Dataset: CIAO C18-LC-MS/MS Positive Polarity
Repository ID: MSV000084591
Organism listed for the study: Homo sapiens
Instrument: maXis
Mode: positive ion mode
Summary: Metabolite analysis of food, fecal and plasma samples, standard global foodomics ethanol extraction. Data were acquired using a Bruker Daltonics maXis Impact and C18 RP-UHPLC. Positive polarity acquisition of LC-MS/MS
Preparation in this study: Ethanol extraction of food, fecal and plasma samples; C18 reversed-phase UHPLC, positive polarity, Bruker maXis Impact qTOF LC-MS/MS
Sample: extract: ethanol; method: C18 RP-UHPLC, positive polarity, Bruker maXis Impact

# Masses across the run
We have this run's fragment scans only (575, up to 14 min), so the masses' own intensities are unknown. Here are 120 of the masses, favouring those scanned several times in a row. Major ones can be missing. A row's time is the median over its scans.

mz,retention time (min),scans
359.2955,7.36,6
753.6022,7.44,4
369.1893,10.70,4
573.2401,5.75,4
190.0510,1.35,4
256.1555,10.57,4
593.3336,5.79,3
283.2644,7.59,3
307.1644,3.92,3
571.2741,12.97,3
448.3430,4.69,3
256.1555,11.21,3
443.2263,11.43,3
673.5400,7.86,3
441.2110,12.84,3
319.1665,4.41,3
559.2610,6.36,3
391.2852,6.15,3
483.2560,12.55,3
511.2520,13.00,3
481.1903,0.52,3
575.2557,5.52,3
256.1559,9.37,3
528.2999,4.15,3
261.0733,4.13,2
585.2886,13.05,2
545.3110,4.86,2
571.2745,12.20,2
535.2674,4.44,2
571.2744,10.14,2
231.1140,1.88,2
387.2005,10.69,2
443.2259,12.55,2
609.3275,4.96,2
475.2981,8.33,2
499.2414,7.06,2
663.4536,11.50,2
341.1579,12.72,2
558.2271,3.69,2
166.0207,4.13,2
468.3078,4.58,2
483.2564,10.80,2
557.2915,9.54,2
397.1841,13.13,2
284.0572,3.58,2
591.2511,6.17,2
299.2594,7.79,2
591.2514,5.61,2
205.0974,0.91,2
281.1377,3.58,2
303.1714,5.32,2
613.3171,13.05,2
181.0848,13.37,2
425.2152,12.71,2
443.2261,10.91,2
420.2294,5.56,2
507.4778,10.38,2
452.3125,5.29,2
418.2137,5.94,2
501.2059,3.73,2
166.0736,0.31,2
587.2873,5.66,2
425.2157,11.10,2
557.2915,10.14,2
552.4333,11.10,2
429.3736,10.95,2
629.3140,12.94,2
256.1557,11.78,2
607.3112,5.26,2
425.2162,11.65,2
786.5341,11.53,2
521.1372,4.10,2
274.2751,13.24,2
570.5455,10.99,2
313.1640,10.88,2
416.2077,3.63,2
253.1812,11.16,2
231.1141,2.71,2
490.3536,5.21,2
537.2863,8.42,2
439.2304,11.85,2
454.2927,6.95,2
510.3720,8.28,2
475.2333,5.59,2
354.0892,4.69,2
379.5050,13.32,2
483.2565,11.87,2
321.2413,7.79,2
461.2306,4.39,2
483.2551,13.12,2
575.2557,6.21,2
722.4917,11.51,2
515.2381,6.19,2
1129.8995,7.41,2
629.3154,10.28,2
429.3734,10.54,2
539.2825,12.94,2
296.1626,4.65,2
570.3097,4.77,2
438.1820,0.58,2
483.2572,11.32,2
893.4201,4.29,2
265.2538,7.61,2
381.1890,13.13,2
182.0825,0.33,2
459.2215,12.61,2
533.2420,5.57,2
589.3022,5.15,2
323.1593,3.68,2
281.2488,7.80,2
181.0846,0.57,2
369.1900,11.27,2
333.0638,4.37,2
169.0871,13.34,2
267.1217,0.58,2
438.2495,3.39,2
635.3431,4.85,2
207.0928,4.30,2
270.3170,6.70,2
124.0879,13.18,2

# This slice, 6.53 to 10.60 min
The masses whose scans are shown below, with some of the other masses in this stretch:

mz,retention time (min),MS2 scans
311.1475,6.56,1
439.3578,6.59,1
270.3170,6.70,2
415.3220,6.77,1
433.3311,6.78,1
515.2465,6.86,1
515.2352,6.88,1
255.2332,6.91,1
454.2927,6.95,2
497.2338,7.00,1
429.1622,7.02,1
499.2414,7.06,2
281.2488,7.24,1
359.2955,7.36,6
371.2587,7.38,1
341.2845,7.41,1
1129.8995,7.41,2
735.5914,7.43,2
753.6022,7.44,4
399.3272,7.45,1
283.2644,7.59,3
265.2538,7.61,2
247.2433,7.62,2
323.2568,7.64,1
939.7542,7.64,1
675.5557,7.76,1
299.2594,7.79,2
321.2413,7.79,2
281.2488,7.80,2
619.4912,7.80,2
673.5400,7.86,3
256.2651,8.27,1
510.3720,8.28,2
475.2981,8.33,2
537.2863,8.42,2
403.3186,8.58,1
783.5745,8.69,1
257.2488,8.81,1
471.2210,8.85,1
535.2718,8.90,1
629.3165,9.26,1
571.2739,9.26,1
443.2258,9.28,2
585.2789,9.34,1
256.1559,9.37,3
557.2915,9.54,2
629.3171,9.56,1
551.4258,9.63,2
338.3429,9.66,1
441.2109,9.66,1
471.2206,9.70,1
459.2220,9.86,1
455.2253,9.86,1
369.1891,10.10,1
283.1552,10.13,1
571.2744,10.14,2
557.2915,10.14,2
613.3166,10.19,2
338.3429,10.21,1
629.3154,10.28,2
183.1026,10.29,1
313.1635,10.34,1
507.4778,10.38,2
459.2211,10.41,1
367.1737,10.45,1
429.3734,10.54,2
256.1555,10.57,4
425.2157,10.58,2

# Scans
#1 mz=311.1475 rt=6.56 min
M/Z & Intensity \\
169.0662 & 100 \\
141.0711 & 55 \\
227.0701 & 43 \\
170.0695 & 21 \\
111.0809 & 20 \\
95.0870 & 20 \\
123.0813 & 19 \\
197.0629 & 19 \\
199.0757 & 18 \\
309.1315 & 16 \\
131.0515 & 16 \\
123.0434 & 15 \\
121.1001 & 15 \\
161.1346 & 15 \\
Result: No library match. Formula: undetermined. Small ions: 161.1346 C12H17+, 141.0711 C11H9+, 95.0870 C7H11+.

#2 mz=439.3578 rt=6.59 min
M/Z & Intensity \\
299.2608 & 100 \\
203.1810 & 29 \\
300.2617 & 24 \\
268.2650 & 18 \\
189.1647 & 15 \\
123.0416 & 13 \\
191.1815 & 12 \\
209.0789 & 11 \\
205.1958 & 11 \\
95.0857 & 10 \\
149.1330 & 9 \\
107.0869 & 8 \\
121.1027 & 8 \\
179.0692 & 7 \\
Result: The ion is C30H47O2+. Much of the strong signal is not assigned to this ion.

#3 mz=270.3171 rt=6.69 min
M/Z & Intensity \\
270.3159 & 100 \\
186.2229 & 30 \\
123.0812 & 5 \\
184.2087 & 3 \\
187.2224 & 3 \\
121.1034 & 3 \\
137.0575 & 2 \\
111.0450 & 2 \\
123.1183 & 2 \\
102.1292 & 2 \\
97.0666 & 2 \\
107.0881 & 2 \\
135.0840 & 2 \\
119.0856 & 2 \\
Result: The ion is C18H40N+. Estimated probability 0.98. Class: Organonitrogen compounds.
Peak formulas, by exact mass: 270.3159 = precursor | 186.2229 = C12H28N+ (C6H12 lost) | 184.2087 = C12H26N+ (C6H14 lost) | 102.1292 = C6H16N+

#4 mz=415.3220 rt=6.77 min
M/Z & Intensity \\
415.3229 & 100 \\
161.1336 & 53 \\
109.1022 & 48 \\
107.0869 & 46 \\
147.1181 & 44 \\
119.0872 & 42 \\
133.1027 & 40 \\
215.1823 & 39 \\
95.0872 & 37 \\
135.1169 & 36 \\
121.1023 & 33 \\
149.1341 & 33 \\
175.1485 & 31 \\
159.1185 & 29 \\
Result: Level 3: related to the [M+H-2H2O]+ ion of ChenoDeoxyCholic acid, CC(CCC(=O)O)C1CCC2C3C(O)CC4CC(O)CCC4(C)C3CCC12C, with +C3H6O (+58.0419 Da). 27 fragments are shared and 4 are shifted. Ion formula C27H43O3+. The formula is firmer than the structure.
Peak formulas, by exact mass: 415.3229 = precursor | 215.1823 = C16H23+ | 175.1485 = C13H19+ | 161.1336 = C12H17+ | 159.1185 = C12H15+ | 149.1341 = C11H17+ | 147.1181 = C11H15+ | 135.1169 = C10H15+ | 133.1027 = C10H13+ | 121.1023 = C9H13+ | 119.0872 = C9H11+ | 109.1022 = C8H13+ | 107.0869 = C8H11+ | 95.0872 = C7H11+

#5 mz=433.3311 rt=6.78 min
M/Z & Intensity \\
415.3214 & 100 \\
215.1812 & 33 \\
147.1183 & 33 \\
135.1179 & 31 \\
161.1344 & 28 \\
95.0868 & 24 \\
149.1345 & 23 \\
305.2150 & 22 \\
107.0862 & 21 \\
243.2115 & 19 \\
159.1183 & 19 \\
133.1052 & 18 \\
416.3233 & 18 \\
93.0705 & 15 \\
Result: The ion is C27H45O4+. Estimated probability 1.00.
Peak formulas, by exact mass: 415.3214 = C27H43O3+ (H2O lost) | 305.2150 = C19H29O3+ | 243.2115 = C18H27+ | 215.1812 = C16H23+ | 161.1344 = C12H17+ | 159.1183 = C12H15+ | 149.1345 = C11H17+ | 147.1183 = C11H15+ | 135.1179 = C10H15+ | 107.0862 = C8H11+ | 95.0868 = C7H11+ | 93.0705 = C7H9+

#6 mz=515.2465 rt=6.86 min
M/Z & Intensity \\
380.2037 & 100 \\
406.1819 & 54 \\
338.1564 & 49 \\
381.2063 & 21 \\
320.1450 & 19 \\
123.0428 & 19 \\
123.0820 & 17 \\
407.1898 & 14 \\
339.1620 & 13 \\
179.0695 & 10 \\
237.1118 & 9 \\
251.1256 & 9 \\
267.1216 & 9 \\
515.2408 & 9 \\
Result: Best ion formula, uncertain: C21H35N6O9+. This spectrum alone may not be enough to confirm it. Estimated probability 0.63.
Peak formulas, by exact mass: 407.1898 = C14H27N6O8+ | 406.1819 = C14H26N6O8+• | 380.2037 = C15H30N3O8+ | 320.1450 = C7H22N5O9+ | 179.0695 = C6H7N6O+

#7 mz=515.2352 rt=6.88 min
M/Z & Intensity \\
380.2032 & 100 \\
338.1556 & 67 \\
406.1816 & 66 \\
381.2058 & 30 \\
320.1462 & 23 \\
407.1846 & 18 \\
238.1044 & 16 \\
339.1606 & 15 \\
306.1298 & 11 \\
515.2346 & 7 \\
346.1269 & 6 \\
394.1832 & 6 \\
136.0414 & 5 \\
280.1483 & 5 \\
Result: Ion C31H32FN2O4+, likely [M+H]+ of C31H31FN2O4; structure open. Estimated probability 0.83.
Possible structures for C31H31FN2O4 [M+H]+ (probability): CC(C)c1c(C(=O)Nc2ccc(O)cc2)c(-c2ccccc2)c(-c2ccc(F)cc2)n1CCCCC(=O)O (in silico), p=0.16 | other, p=0.84
Peak formulas, by exact mass: 515.2346 = precursor | 406.1816 = C28H24NO2+ | 346.1269 = C22H17FNO2+ | 238.1044 = C16H13FN+

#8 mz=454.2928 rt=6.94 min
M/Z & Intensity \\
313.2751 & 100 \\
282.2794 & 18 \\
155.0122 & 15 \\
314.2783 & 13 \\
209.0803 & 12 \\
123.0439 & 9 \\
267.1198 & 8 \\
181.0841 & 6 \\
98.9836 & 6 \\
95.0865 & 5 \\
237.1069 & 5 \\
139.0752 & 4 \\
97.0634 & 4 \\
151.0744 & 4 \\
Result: lysophosphatidylethanolamine; LPE 16:0; C21H44NO7P; [M+H]+.
Peak formulas, by exact mass: 313.2751 = C19H37O3+ | 282.2794 = C18H36NO+ | 155.0122 = C3H8O5P+ | 95.0865 = C7H11+

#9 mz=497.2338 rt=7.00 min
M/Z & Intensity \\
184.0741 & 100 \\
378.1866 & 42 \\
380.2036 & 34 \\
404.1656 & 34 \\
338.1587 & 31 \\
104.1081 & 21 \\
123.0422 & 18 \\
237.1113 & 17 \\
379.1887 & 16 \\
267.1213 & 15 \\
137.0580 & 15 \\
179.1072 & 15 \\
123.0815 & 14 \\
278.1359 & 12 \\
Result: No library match. Formula: undetermined. Small ions: 104.1081 C5H14NO+. Commonly read as 104.1081 (choline), though other structures fit.

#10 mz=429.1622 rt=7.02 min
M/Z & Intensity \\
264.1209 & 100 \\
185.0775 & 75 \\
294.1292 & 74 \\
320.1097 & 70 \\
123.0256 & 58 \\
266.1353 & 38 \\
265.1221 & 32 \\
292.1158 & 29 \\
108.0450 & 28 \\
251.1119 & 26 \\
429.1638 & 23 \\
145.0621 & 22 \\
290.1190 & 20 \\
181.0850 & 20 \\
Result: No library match. Formula: undetermined.

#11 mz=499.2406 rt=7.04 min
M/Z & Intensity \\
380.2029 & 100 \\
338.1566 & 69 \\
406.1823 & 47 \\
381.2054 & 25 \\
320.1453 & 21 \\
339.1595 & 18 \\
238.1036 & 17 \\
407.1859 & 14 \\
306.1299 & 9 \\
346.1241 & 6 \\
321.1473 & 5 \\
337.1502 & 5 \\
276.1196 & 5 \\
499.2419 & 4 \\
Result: Likely CC(C)c1c(C(=O)Nc2ccccc2)c(-c2ccccc2)c(-c2ccc(F)cc2)n1CCCCC(=O)O (C31H31FN2O3, [M+H]+). Estimated probability 0.74.
Possible structures for C31H31FN2O3 [M+H]+ (probability): CC(C)c1c(C(=O)Nc2ccccc2)c(-c2ccccc2)c(-c2ccc(F)cc2)n1CCCCC(=O)O, p=0.74 | other, p=0.26
Peak formulas, by exact mass: 499.2419 = precursor | 346.1241 = C22H17FNO2+ | 276.1196 = C19H15FN+ | 238.1036 = C16H13FN+

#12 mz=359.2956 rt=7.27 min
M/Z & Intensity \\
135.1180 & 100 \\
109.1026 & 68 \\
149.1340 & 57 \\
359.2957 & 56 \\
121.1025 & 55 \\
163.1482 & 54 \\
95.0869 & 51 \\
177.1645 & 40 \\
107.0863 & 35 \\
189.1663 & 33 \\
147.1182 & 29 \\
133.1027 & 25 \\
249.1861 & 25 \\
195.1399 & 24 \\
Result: The ion is C24H39O2+. Estimated probability 1.00.
Peak formulas, by exact mass: 359.2957 = precursor | 249.1861 = C16H25O2+ | 195.1399 = C12H19O2+ | 189.1663 = C14H21+ | 177.1645 = C13H21+ | 149.1340 = C11H17+ | 147.1182 = C11H15+ | 135.1180 = C10H15+ | 133.1027 = C10H13+ | 121.1025 = C9H13+ | 109.1026 = C8H13+ | 107.0863 = C8H11+ | 95.0869 = C7H11+

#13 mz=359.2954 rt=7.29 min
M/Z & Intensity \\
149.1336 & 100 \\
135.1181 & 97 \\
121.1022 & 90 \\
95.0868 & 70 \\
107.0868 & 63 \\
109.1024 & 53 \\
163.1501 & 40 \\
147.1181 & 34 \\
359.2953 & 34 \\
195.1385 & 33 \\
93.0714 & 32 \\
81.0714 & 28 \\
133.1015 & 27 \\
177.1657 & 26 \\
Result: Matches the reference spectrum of Lithocholic acid. Formula C24H40O3, ion [M+H-H2O]+, structure CC(CCC(=O)O)C1CCC2C3CCC4CC(O)CCC4(C)C3CCC12C.
Peak formulas, by exact mass: 359.2953 = precursor | 195.1385 = C12H19O2+ | 177.1657 = C13H21+ | 163.1501 = C12H19+ | 149.1336 = C11H17+ | 147.1181 = C11H15+ | 135.1181 = C10H15+ | 133.1015 = C10H13+ | 121.1022 = C9H13+ | 109.1024 = C8H13+ | 107.0868 = C8H11+ | 95.0868 = C7H11+ | 93.0714 = C7H9+ | 81.0714 = C6H9+

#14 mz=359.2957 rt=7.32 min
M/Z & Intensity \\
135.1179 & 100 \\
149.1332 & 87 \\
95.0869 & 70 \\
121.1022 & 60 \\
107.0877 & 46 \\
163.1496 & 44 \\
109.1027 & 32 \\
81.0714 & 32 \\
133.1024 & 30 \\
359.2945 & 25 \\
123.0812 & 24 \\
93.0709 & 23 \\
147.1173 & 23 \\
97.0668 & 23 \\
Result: The ion is C24H39O2+. Estimated probability 1.00.
Peak formulas, by exact mass: 359.2945 = precursor | 163.1496 = C12H19+ | 149.1332 = C11H17+ | 147.1173 = C11H15+ | 135.1179 = C10H15+ | 133.1024 = C10H13+ | 121.1022 = C9H13+ | 109.1027 = C8H13+ | 97.0668 = C6H9O+ | 95.0869 = C7H11+ | 93.0709 = C7H9+ | 81.0714 = C6H9+

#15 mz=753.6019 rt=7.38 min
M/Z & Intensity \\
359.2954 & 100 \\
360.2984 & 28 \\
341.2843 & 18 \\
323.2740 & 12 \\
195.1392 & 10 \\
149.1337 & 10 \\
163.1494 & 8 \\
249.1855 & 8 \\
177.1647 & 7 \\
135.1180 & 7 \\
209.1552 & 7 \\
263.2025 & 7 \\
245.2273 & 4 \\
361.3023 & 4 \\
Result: Elutes with scan 13, and the two masses fit one molecule, C24H40O3, as [M+H-H2O]+ there and [2M+H]+ here. So this ion is probably C48H81O6+.
Peak formulas, by exact mass: 359.2954 = C24H39O2+ | 341.2843 = C24H37O+ | 323.2740 = C24H35+ | 263.2025 = C17H27O2+ | 249.1855 = C16H25O2+ | 245.2273 = C18H29+ | 209.1552 = C13H21O2+ | 195.1392 = C12H19O2+ | 177.1647 = C13H21+ | 163.1494 = C12H19+ | 149.1337 = C11H17+ | 135.1180 = C10H15+

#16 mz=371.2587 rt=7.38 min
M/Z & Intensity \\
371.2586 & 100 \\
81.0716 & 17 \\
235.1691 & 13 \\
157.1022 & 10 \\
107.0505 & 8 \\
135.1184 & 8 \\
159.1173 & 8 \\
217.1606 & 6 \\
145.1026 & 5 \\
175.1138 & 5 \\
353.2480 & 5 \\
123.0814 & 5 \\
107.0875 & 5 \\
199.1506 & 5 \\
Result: Ion C24H35O3+, likely [M+H]+ of C24H34O3; structure open. Estimated probability 0.72. Class: Steroids and steroid derivatives.
Possible structures for C24H34O3 [M+H]+ (probability): CC(CCC(=O)O)C1CCC2C3C(=O)C=C4C=CCCC4(C)C3CCC12C (in silico), p=0.11 | CC12CCC(O)CC1=CC(=O)C1C2CCC2(C)C1CC(O)C2C1=CCCC1, p=0.10 | CC(CCC(=O)O)C1CCC2C3=CC=C4CC(=O)CCC4(C)C3CCC21C, p=0.06 | other, p=0.73
Peak formulas, by exact mass: 371.2586 = precursor | 353.2480 = C24H33O2+ (H2O lost) | 217.1606 = C15H21O+ | 199.1506 = C15H19+ | 175.1138 = C12H15O+ | 159.1173 = C12H15+ | 157.1022 = C12H13+ | 145.1026 = C11H13+ | 135.1184 = C10H15+ | 107.0875 = C8H11+ | 107.0505 = C7H7O+ | 81.0716 = C6H9+

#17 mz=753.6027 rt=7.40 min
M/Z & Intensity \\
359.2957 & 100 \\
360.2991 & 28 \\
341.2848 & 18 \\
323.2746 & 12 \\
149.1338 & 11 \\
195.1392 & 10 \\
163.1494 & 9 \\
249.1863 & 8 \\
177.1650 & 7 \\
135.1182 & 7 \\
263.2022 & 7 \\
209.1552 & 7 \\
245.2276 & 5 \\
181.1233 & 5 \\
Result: Comes out with scan 13, and the two masses fit one molecule, C24H40O3, as [M+H-H2O]+ there and [2M+H]+ here. The ion is then C48H81O6+.
Peak formulas, by exact mass: 359.2957 = C24H39O2+ | 341.2848 = C24H37O+ | 323.2746 = C24H35+ | 263.2022 = C17H27O2+ | 249.1863 = C16H25O2+ | 245.2276 = C18H29+ | 209.1552 = C13H21O2+ | 195.1392 = C12H19O2+ | 181.1233 = C11H17O2+ | 177.1650 = C13H21+ | 163.1494 = C12H19+ | 149.1338 = C11H17+ | 135.1182 = C10H15+

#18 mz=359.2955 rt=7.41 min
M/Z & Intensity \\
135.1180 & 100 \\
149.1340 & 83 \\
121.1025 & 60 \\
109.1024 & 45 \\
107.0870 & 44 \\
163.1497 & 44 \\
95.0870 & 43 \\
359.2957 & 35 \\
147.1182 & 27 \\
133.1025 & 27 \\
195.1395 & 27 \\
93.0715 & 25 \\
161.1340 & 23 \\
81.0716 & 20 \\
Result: The ion is C24H39O2+. Estimated probability 1.00. Class: Steroids and steroid derivatives.
Peak formulas, by exact mass: 359.2957 = precursor | 195.1395 = C12H19O2+ | 163.1497 = C12H19+ | 161.1340 = C12H17+ | 149.1340 = C11H17+ | 147.1182 = C11H15+ | 135.1180 = C10H15+ | 133.1025 = C10H13+ | 121.1025 = C9H13+ | 109.1024 = C8H13+ | 107.0870 = C8H11+ | 95.0870 = C7H11+ | 93.0715 = C7H9+ | 81.0716 = C6H9+

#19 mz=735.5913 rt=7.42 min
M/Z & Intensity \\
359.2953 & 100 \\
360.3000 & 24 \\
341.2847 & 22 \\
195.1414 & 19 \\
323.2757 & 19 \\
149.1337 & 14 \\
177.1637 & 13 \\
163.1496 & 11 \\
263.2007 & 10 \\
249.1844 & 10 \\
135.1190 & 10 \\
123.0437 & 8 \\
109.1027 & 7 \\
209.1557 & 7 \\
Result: Tentatively CC(CCC(=O)OC1CCC2(C)C(CCC3C2CCC2(C)C(C(C)CCC(=O)O)CCC32)C1)C1CCC2C3CCC4CC(O)CCC4(C)C3CCC12C or a related isomer (C48H78O5, [M+H]+). Estimated probability 0.51.
Possible structures for C48H78O5 [M+H]+ (probability): CC(CCC(=O)OC1CCC2(C)C(CCC3C2CCC2(C)C(C(C)CCC(=O)O)CCC32)C1)C1CCC2C3CCC4CC(O)CCC4(C)C3CCC12C, p=0.20 | CC(CCC(=O)OC(=O)CCC(C)C1CCC2C3CCC4CC(O)CCC4(C)C3CCC12C)C1CCC2C3CCC4CC(O)CCC4(C)C3CCC12C, p=0.12 | other, p=0.68
Peak formulas, by exact mass: 359.2953 = C24H39O2+ | 341.2847 = C24H37O+ | 323.2757 = C24H35+ | 209.1557 = C13H21O2+ | 163.1496 = C12H19+ | 149.1337 = C11H17+ | 135.1190 = C10H15+ | 109.1027 = C8H13+

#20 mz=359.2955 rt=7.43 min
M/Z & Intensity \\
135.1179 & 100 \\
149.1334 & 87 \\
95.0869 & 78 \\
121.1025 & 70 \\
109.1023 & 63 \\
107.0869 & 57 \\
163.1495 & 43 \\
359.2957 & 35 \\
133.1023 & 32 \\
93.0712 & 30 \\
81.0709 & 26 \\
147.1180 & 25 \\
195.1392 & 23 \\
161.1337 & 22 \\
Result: The ion is C24H39O2+. Estimated probability 1.00. Class: Steroids and steroid derivatives.
Peak formulas, by exact mass: 359.2957 = precursor | 195.1392 = C12H19O2+ | 163.1495 = C12H19+ | 161.1337 = C12H17+ | 149.1334 = C11H17+ | 147.1180 = C11H15+ | 135.1179 = C10H15+ | 133.1023 = C10H13+ | 121.1025 = C9H13+ | 109.1023 = C8H13+ | 107.0869 = C8H11+ | 95.0869 = C7H11+ | 93.0712 = C7H9+ | 81.0709 = C6H9+

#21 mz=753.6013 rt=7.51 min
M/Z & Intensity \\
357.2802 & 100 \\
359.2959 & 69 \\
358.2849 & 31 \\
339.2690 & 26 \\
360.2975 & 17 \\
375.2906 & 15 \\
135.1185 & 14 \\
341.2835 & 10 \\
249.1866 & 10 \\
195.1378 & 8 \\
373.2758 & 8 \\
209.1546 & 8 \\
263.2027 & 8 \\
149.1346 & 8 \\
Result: This mass peaks at the same time as that of scan 13, and together they fit one molecule, C24H40O3, as [M+H-H2O]+ there and [2M+H]+ here. So this ion is probably C48H81O6+.
Peak formulas, by exact mass: 375.2906 = C24H39O3+ | 373.2758 = C24H37O3+ | 359.2959 = C24H39O2+ | 357.2802 = C24H37O2+ | 339.2690 = C24H35O+ | 263.2027 = C17H27O2+ | 249.1866 = C16H25O2+ | 209.1546 = C13H21O2+ | 149.1346 = C11H17+ | 135.1185 = C10H15+

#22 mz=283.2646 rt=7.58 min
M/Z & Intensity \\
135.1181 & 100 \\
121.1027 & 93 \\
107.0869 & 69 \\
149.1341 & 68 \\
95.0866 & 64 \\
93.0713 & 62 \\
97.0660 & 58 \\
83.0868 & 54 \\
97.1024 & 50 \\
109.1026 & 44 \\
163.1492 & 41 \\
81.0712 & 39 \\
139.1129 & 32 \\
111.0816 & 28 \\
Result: The ion is C18H35O2+. Estimated probability 1.00.
Peak formulas, by exact mass: 149.1341 = C11H17+ | 139.1129 = C9H15O+ | 135.1181 = C10H15+ | 121.1027 = C9H13+ | 111.0816 = C7H11O+ | 109.1026 = C8H13+ | 107.0869 = C8H11+ | 97.1024 = C7H13+ | 97.0660 = C6H9O+ | 95.0866 = C7H11+ | 93.0713 = C7H9+ | 83.0868 = C6H11+ | 81.0712 = C6H9+

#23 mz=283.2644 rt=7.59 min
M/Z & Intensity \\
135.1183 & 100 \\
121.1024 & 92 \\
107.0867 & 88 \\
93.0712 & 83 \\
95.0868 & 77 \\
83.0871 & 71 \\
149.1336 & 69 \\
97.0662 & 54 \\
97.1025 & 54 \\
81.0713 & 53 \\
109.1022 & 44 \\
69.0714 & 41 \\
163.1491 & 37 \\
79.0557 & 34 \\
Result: The ion is C18H35O2+. Estimated probability 1.00. Class: Fatty Acyls.
Peak formulas, by exact mass: 149.1336 = C11H17+ | 135.1183 = C10H15+ | 121.1024 = C9H13+ | 109.1022 = C8H13+ | 107.0867 = C8H11+ | 97.1025 = C7H13+ | 97.0662 = C6H9O+ | 95.0868 = C7H11+ | 93.0712 = C7H9+ | 83.0871 = C6H11+ | 81.0713 = C6H9+ | 79.0557 = C6H7+ | 69.0714 = C5H9+

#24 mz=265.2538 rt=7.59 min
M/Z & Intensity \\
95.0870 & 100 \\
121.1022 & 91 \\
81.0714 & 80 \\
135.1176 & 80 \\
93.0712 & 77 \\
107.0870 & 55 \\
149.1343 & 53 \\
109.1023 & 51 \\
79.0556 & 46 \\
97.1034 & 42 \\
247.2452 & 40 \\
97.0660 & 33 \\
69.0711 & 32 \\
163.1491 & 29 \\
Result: The ion is C18H33O+. Estimated probability 1.00. Class: Fatty Acyls.
Peak formulas, by exact mass: 247.2452 = C18H31+ (H2O lost) | 163.1491 = C12H19+ | 149.1343 = C11H17+ | 135.1176 = C10H15+ | 121.1022 = C9H13+ | 109.1023 = C8H13+ | 107.0870 = C8H11+ | 97.0660 = C6H9O+ | 95.0870 = C7H11+ | 93.0712 = C7H9+ | 81.0714 = C6H9+ | 79.0556 = C6H7+ | 69.0711 = C5H9+

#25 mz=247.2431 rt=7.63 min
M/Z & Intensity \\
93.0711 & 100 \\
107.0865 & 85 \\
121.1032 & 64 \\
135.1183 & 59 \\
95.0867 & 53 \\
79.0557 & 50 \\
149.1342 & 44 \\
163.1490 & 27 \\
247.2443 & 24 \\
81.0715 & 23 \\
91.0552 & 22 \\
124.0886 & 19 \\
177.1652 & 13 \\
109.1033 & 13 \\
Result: The ion is C18H31+. Estimated probability 1.00.
Peak formulas, by exact mass: 247.2443 = precursor | 177.1652 = C13H21+ (C5H10 lost) | 163.1490 = C12H19+ (C6H12 lost) | 149.1342 = C11H17+ (C7H14 lost) | 135.1183 = C10H15+ | 121.1032 = C9H13+ | 109.1033 = C8H13+ | 107.0865 = C8H11+ | 95.0867 = C7H11+ | 93.0711 = C7H9+ | 91.0552 = C7H7+ | 81.0715 = C6H9+ | 79.0557 = C6H7+

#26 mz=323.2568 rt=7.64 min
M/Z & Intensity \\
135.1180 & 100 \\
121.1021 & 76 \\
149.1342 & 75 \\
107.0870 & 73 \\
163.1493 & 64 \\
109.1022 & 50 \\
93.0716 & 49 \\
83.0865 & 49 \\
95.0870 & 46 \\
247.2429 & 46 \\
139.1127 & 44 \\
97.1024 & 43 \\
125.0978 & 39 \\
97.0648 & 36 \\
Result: Best ion formula, uncertain: C18H36NaO3+. Estimated probability 0.75.
Possible structures for C18H36O3 [M+Na]+ (probability): 18-hydroxyoctadecanoic acid, O=C(O)CCCCCCCCCCCCCCCCCO, p=0.24 | 10(S)-Hydroxyoctadecanoic acid, CCCCCCCCC(O)CCCCCCCCC(=O)O, p=0.11 | 9-hydroxy-octadecanoate, CCCCCCCCCC(O)CCCCCCCC(=O)O, p=0.04 | 11-Hydroxystearic acid, CCCCCCCC(O)CCCCCCCCCC(=O)O, p=0.04 | other, p=0.57
Peak formulas, by exact mass: 163.1493 = C12H19+ | 149.1342 = C11H17+ | 139.1127 = C9H15O+ | 135.1180 = C10H15+ | 125.0978 = C8H13O+ | 121.1021 = C9H13+ | 109.1022 = C8H13+ | 107.0870 = C8H11+ | 97.1024 = C7H13+ | 97.0648 = C6H9O+ | 95.0870 = C7H11+ | 93.0716 = C7H9+ | 83.0865 = C6H11+

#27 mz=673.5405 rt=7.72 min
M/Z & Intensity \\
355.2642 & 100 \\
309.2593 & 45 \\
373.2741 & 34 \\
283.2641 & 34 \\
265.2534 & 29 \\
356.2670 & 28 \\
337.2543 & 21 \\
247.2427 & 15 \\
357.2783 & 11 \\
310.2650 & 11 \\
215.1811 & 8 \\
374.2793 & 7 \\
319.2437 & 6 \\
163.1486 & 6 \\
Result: Ion C42H73O6+, likely [M+H]+ of C42H72O6; structure open. Estimated probability 0.93.
Possible structures for C42H72O6 [M+H]+ (probability): CCCCCCC(O)CCCCCCCCCCC(=O)OC1CCC2(C)C(CCC3C2CC(=O)C2(C)C(C(C)CCC(=O)O)CCC32)C1 (in silico), p=0.06 | CCCCCCCCC=CCCCCCCCC(=O)OC1CCC2(C)C(C1)CC(O)C1C2CC(O)C2(C)C(C(C)CCC(=O)O)CCC12, p=0.04 | CCCCCCC(O)CCCCCCCCCCC(=O)OC1CCC2(C)C(C1)C(=O)CC1C2CCC2(C)C(C(C)CCC(=O)O)CCC12 (in silico), p=0.03 | CCCCCCC(CCCCCCCCCCC(=O)O)OC(=O)CCC(C)C1CCC2C3CCC4CC(O)CCC4(C)C3CC(=O)C12C (in silico), p=0.03 | other, p=0.84
Peak formulas, by exact mass: 373.2741 = C24H37O3+ | 355.2642 = C24H35O2+ | 337.2543 = C24H33O+ | 319.2437 = C24H31+ | 309.2593 = C23H33+ | 283.2641 = C18H35O2+ | 265.2534 = C18H33O+ | 247.2427 = C18H31+ | 215.1811 = C16H23+ | 163.1486 = C12H19+

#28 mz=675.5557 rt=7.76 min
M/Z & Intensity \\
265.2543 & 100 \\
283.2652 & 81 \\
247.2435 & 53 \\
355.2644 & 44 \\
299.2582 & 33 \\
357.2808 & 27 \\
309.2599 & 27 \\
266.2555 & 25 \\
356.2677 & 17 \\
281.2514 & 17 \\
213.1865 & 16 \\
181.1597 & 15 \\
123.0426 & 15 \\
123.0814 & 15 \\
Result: Best ion formula, uncertain: C42H75O6+. Estimated probability 0.54.
Peak formulas, by exact mass: 357.2808 = C24H37O2+ | 355.2644 = C24H35O2+ | 309.2599 = C23H33+ | 283.2652 = C18H35O2+ | 281.2514 = C18H33O2+ | 265.2543 = C18H33O+ | 247.2435 = C18H31+ | 213.1865 = C13H25O2+ | 181.1597 = C12H21O+

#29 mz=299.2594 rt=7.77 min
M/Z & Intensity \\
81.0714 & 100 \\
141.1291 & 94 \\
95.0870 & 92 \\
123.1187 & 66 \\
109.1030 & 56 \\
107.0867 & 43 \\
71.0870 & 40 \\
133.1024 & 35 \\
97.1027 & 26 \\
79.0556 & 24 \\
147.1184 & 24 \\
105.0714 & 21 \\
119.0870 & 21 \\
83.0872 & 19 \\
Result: The ion is C18H35O3+. Estimated probability 1.00.
Peak formulas, by exact mass: 147.1184 = C11H15+ | 141.1291 = C9H17O+ | 133.1024 = C10H13+ | 123.1187 = C9H15+ | 119.0870 = C9H11+ | 109.1030 = C8H13+ | 107.0867 = C8H11+ | 105.0714 = C8H9+ | 97.1027 = C7H13+ | 95.0870 = C7H11+ | 83.0872 = C6H11+ | 81.0714 = C6H9+ | 79.0556 = C6H7+ | 71.0870 = C5H11+

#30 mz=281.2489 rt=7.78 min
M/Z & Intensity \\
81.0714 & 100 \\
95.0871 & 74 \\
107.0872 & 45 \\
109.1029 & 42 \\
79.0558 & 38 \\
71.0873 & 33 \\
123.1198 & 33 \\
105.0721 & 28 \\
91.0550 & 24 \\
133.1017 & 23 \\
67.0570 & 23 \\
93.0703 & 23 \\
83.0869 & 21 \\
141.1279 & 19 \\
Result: The ion is C18H33O2+. Estimated probability 1.00. Class: Fatty Acyls.
Peak formulas, by exact mass: 141.1279 = C9H17O+ | 133.1017 = C10H13+ | 109.1029 = C8H13+ | 107.0872 = C8H11+ | 95.0871 = C7H11+ | 93.0703 = C7H9+ | 91.0550 = C7H7+ | 83.0869 = C6H11+ | 81.0714 = C6H9+ | 79.0558 = C6H7+

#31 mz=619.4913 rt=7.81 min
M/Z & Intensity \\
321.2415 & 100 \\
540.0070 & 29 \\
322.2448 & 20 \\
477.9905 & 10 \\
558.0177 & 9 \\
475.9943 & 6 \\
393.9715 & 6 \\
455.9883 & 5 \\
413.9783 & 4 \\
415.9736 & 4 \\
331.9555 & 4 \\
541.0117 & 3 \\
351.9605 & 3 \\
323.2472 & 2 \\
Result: The ion is C36H68NaO6+. Estimated probability 0.90.
Peak formulas, by exact mass: 321.2415 = C18H34NaO3+

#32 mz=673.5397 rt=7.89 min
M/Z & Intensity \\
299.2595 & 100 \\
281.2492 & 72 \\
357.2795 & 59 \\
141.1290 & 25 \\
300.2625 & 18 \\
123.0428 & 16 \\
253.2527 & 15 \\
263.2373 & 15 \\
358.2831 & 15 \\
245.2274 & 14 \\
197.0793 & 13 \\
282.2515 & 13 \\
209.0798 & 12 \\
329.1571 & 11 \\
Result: Ion C42H73O6+, likely [M+H]+ of C42H72O6; structure open. A better scan would help confirm this. Estimated probability 0.84.
Peak formulas, by exact mass: 357.2795 = C24H37O2+ | 299.2595 = C18H35O3+ | 281.2492 = C18H33O2+ | 263.2373 = C18H31O+ | 245.2274 = C18H29+ | 141.1290 = C9H17O+

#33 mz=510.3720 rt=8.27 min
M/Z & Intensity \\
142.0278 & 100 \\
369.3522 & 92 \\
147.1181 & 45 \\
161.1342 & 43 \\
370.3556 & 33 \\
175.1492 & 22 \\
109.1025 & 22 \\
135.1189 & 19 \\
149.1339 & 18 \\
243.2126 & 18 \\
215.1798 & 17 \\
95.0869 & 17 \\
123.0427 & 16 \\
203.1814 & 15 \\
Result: Level 3: C29H52NO4P | [M+H]+ | CC(C)CCCC(C)C1CCC2C3CC=C4CC(OP(=O)(O)OCCN)CCC4(C)C3CCC12C or isomer.
Peak formulas, by exact mass: 369.3522 = C27H45+ | 243.2126 = C18H27+ | 215.1798 = C16H23+ | 203.1814 = C15H23+ | 175.1492 = C13H19+ | 161.1342 = C12H17+ | 149.1339 = C11H17+ | 147.1181 = C11H15+ | 142.0278 = C2H9NO4P+ | 135.1189 = C10H15+ | 109.1025 = C8H13+ | 95.0869 = C7H11+

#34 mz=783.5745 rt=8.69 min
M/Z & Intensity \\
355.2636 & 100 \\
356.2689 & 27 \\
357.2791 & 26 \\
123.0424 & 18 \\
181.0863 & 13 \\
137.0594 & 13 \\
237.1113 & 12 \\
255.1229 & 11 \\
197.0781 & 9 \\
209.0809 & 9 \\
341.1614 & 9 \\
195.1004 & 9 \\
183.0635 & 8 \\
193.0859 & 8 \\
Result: Ion C48H79O8+, likely [M+H]+ of C48H78O8; structure open. A better scan would help confirm this. Estimated probability 0.74.
Possible structures for C48H78O8 [M+H]+ (probability): CC(CCC(=O)O)C1CCC2C3C(O)CC4CC(OC(=O)CCC(C)C5CCC6C7C(O)CC8CC(O)CCC8(C)C7CC(O)C56C)CCC4(C)C3CCC12C, p=0.31 | CC(CCC(=O)OC1CCC2(C)C(C1)CC(O)C1C2CC(O)C2(C)C(C(C)CCC(=O)O)CCC12)C1CCC2C3CCC4CC(O)CCC4(C)C3CC(O)C12C, p=0.08 | CC(CCC(=O)OC1CCC2(C)C(C1)CC(O)C1C2CC(O)C2(C)C(C(C)CCC(=O)O)CCC12)C1CCC2C3C(O)CC4CC(O)CCC4(C)C3CCC12C, p=0.05 | other, p=0.56
Peak formulas, by exact mass: 355.2636 = C24H35O2+ | 341.1614 = C17H25O7+ | 181.0863 = C10H13O3+

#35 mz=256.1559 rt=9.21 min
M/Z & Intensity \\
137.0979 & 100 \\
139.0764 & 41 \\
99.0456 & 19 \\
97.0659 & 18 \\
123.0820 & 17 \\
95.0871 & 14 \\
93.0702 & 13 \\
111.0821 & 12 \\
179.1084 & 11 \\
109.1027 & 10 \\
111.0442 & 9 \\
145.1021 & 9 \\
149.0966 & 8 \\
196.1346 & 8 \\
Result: The ion is C13H22NO4+. Estimated probability 0.97.
Peak formulas, by exact mass: 196.1346 = C11H18NO2+ (C2H4O2 lost) | 179.1084 = C11H15O2+ (C2H7NO2 lost) | 149.0966 = C10H13O+ | 145.1021 = C11H13+ | 139.0764 = C8H11O2+ | 137.0979 = C9H13O+ | 111.0821 = C7H11O+ | 111.0442 = C6H7O2+ | 109.1027 = C8H13+ | 99.0456 = C5H7O2+ | 97.0659 = C6H9O+ | 95.0871 = C7H11+ | 93.0702 = C7H9+

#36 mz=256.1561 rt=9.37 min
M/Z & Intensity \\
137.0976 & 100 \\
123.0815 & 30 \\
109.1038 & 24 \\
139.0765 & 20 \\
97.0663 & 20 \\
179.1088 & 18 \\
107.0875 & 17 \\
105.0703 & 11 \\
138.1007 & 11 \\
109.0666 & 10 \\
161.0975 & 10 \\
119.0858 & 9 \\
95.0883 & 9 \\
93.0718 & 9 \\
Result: The ion is C13H22NO4+. Estimated probability 0.97.
Peak formulas, by exact mass: 179.1088 = C11H15O2+ (C2H7NO2 lost) | 161.0975 = C11H13O+ | 139.0765 = C8H11O2+ | 137.0976 = C9H13O+ | 119.0858 = C9H11+ | 109.0666 = C7H9O+ | 107.0875 = C8H11+ | 105.0703 = C8H9+ | 97.0663 = C6H9O+ | 93.0718 = C7H9+

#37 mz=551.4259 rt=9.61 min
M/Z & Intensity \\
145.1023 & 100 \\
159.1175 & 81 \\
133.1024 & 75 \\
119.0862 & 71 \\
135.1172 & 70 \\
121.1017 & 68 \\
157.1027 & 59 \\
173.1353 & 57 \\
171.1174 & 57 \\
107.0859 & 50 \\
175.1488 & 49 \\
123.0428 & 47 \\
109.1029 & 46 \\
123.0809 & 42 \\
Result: The ion is C40H55O+. Estimated probability 0.98.
Peak formulas, by exact mass: 175.1488 = C13H19+ | 171.1174 = C13H15+ | 159.1175 = C12H15+ | 157.1027 = C12H13+ | 145.1023 = C11H13+ | 135.1172 = C10H15+ | 133.1024 = C10H13+ | 121.1017 = C9H13+ | 119.0862 = C9H11+ | 109.1029 = C8H13+ | 107.0859 = C8H11+

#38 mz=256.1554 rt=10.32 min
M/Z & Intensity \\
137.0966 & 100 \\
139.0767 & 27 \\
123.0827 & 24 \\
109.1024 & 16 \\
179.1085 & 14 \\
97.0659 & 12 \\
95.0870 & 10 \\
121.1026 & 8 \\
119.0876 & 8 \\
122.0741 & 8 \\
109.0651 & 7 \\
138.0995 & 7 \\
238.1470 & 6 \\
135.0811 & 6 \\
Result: The ion is C13H22NO4+. Estimated probability 0.97.
Peak formulas, by exact mass: 238.1470 = C13H20NO3+ (H2O lost) | 179.1085 = C11H15O2+ (C2H7NO2 lost) | 139.0767 = C8H11O2+ | 137.0966 = C9H13O+ | 135.0811 = C9H11O+ | 121.1026 = C9H13+ | 119.0876 = C9H11+ | 109.1024 = C8H13+ | 109.0651 = C7H9O+ | 97.0659 = C6H9O+ | 95.0870 = C7H11+

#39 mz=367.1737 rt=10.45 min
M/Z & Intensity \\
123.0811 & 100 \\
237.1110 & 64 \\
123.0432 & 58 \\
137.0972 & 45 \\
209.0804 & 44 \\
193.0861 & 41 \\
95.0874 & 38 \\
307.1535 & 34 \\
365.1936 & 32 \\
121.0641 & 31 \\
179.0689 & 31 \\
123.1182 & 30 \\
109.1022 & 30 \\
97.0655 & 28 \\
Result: Ion C17H28NaO7+, likely [M+Na]+ of C17H28O7; structure open. A better scan would help confirm this. Estimated probability 0.76.
Peak formulas, by exact mass: 307.1535 = C15H24NaO5+ (C2H4O2 lost) | 179.0689 = C8H12NaO3+ | 137.0972 = C9H13O+ | 123.1182 = C9H15+ | 121.0641 = C6H10NaO+ | 109.1022 = C8H13+ | 97.0655 = C6H9O+ | 95.0874 = C7H11+

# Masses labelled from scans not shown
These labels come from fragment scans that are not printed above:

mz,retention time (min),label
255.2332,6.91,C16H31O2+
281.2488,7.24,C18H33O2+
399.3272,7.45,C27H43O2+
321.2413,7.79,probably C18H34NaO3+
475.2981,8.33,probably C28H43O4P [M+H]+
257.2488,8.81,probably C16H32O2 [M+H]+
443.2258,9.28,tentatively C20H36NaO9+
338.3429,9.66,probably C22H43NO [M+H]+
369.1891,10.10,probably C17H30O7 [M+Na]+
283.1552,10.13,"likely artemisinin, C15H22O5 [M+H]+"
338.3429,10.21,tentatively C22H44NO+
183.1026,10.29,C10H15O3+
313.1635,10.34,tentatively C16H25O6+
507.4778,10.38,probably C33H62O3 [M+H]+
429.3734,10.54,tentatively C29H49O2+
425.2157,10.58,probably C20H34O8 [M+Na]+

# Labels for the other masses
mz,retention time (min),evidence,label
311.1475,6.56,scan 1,unknown
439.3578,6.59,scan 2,probably C30H47O2+ (the spectrum may be mixed)
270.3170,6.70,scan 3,C18H40N+
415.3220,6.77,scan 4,C27H43O3+
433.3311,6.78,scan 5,C27H45O4+
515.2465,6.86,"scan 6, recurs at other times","tentatively C21H35N6O9+ (perhaps background, or a peak's tail)"
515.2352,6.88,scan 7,probably C31H31FN2O4 [M+H]+
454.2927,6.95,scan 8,"LPE 16:0, C21H44NO7P [M+H]+"
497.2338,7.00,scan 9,unknown
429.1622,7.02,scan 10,unknown
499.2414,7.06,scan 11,"likely CC(C)c1c(C(=O)Nc2ccccc2)c(-c2ccccc2)c(-c2ccc(F)cc2)n1CCCCC(=O)O, C31H31FN2O3 [M+H]+"
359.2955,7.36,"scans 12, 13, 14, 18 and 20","putatively Lithocholic acid, C24H40O3 [M+H-H2O]+"
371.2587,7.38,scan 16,probably C24H34O3 [M+H]+
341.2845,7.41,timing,probably [M+H-2H2O]+ of the molecule that gives 359.2955 (putatively Lithocholic acid)
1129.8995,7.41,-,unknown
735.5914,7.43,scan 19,"tentatively CC(CCC(=O)OC1CCC2(C)C(CCC3C2CCC2(C)C(C(C)CCC(=O)O)CCC32)C1)C1CCC2C3CCC4CC(O)CCC4(C)C3CCC12C or an isomer, C48H78O5 [M+H]+"
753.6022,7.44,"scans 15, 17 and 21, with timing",probably [2M+H]+ of the molecule that gives 359.2955 (putatively Lithocholic acid)
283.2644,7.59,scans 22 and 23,C18H35O2+
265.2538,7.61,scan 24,C18H33O+
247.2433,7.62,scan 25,C18H31+
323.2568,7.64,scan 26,tentatively C18H36NaO3+
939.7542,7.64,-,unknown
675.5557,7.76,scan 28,tentatively C42H75O6+
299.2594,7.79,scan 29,C18H35O3+
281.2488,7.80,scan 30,C18H33O2+
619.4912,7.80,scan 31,C36H68NaO6+
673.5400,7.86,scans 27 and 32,probably C42H72O6 [M+H]+
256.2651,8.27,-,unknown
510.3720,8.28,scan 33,"tentatively CC(C)CCCC(C)C1CCC2C3CC=C4CC(OP(=O)(O)OCCN)CCC4(C)C3CCC12C or an isomer, C29H52NO4P [M+H]+"
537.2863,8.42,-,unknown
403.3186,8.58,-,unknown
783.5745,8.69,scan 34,probably C48H78O8 [M+H]+
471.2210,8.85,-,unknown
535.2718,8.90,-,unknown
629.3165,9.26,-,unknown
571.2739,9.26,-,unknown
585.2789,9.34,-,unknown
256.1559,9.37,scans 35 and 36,C13H22NO4+
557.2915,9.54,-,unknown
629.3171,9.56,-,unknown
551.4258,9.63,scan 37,C40H55O+
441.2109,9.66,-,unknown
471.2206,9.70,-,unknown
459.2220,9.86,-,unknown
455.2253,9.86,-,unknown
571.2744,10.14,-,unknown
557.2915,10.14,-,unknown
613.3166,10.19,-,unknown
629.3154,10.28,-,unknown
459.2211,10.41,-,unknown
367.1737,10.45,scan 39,probably C17H28O7 [M+Na]+
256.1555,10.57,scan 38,C13H22NO4+

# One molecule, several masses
- At 7.36 min, 3 masses probably come from one molecule, putatively Lithocholic acid (C24H40O3): 359.2955 [M+H-H2O]+, 341.2845 [M+H-2H2O]+ and 753.6022 [2M+H]+.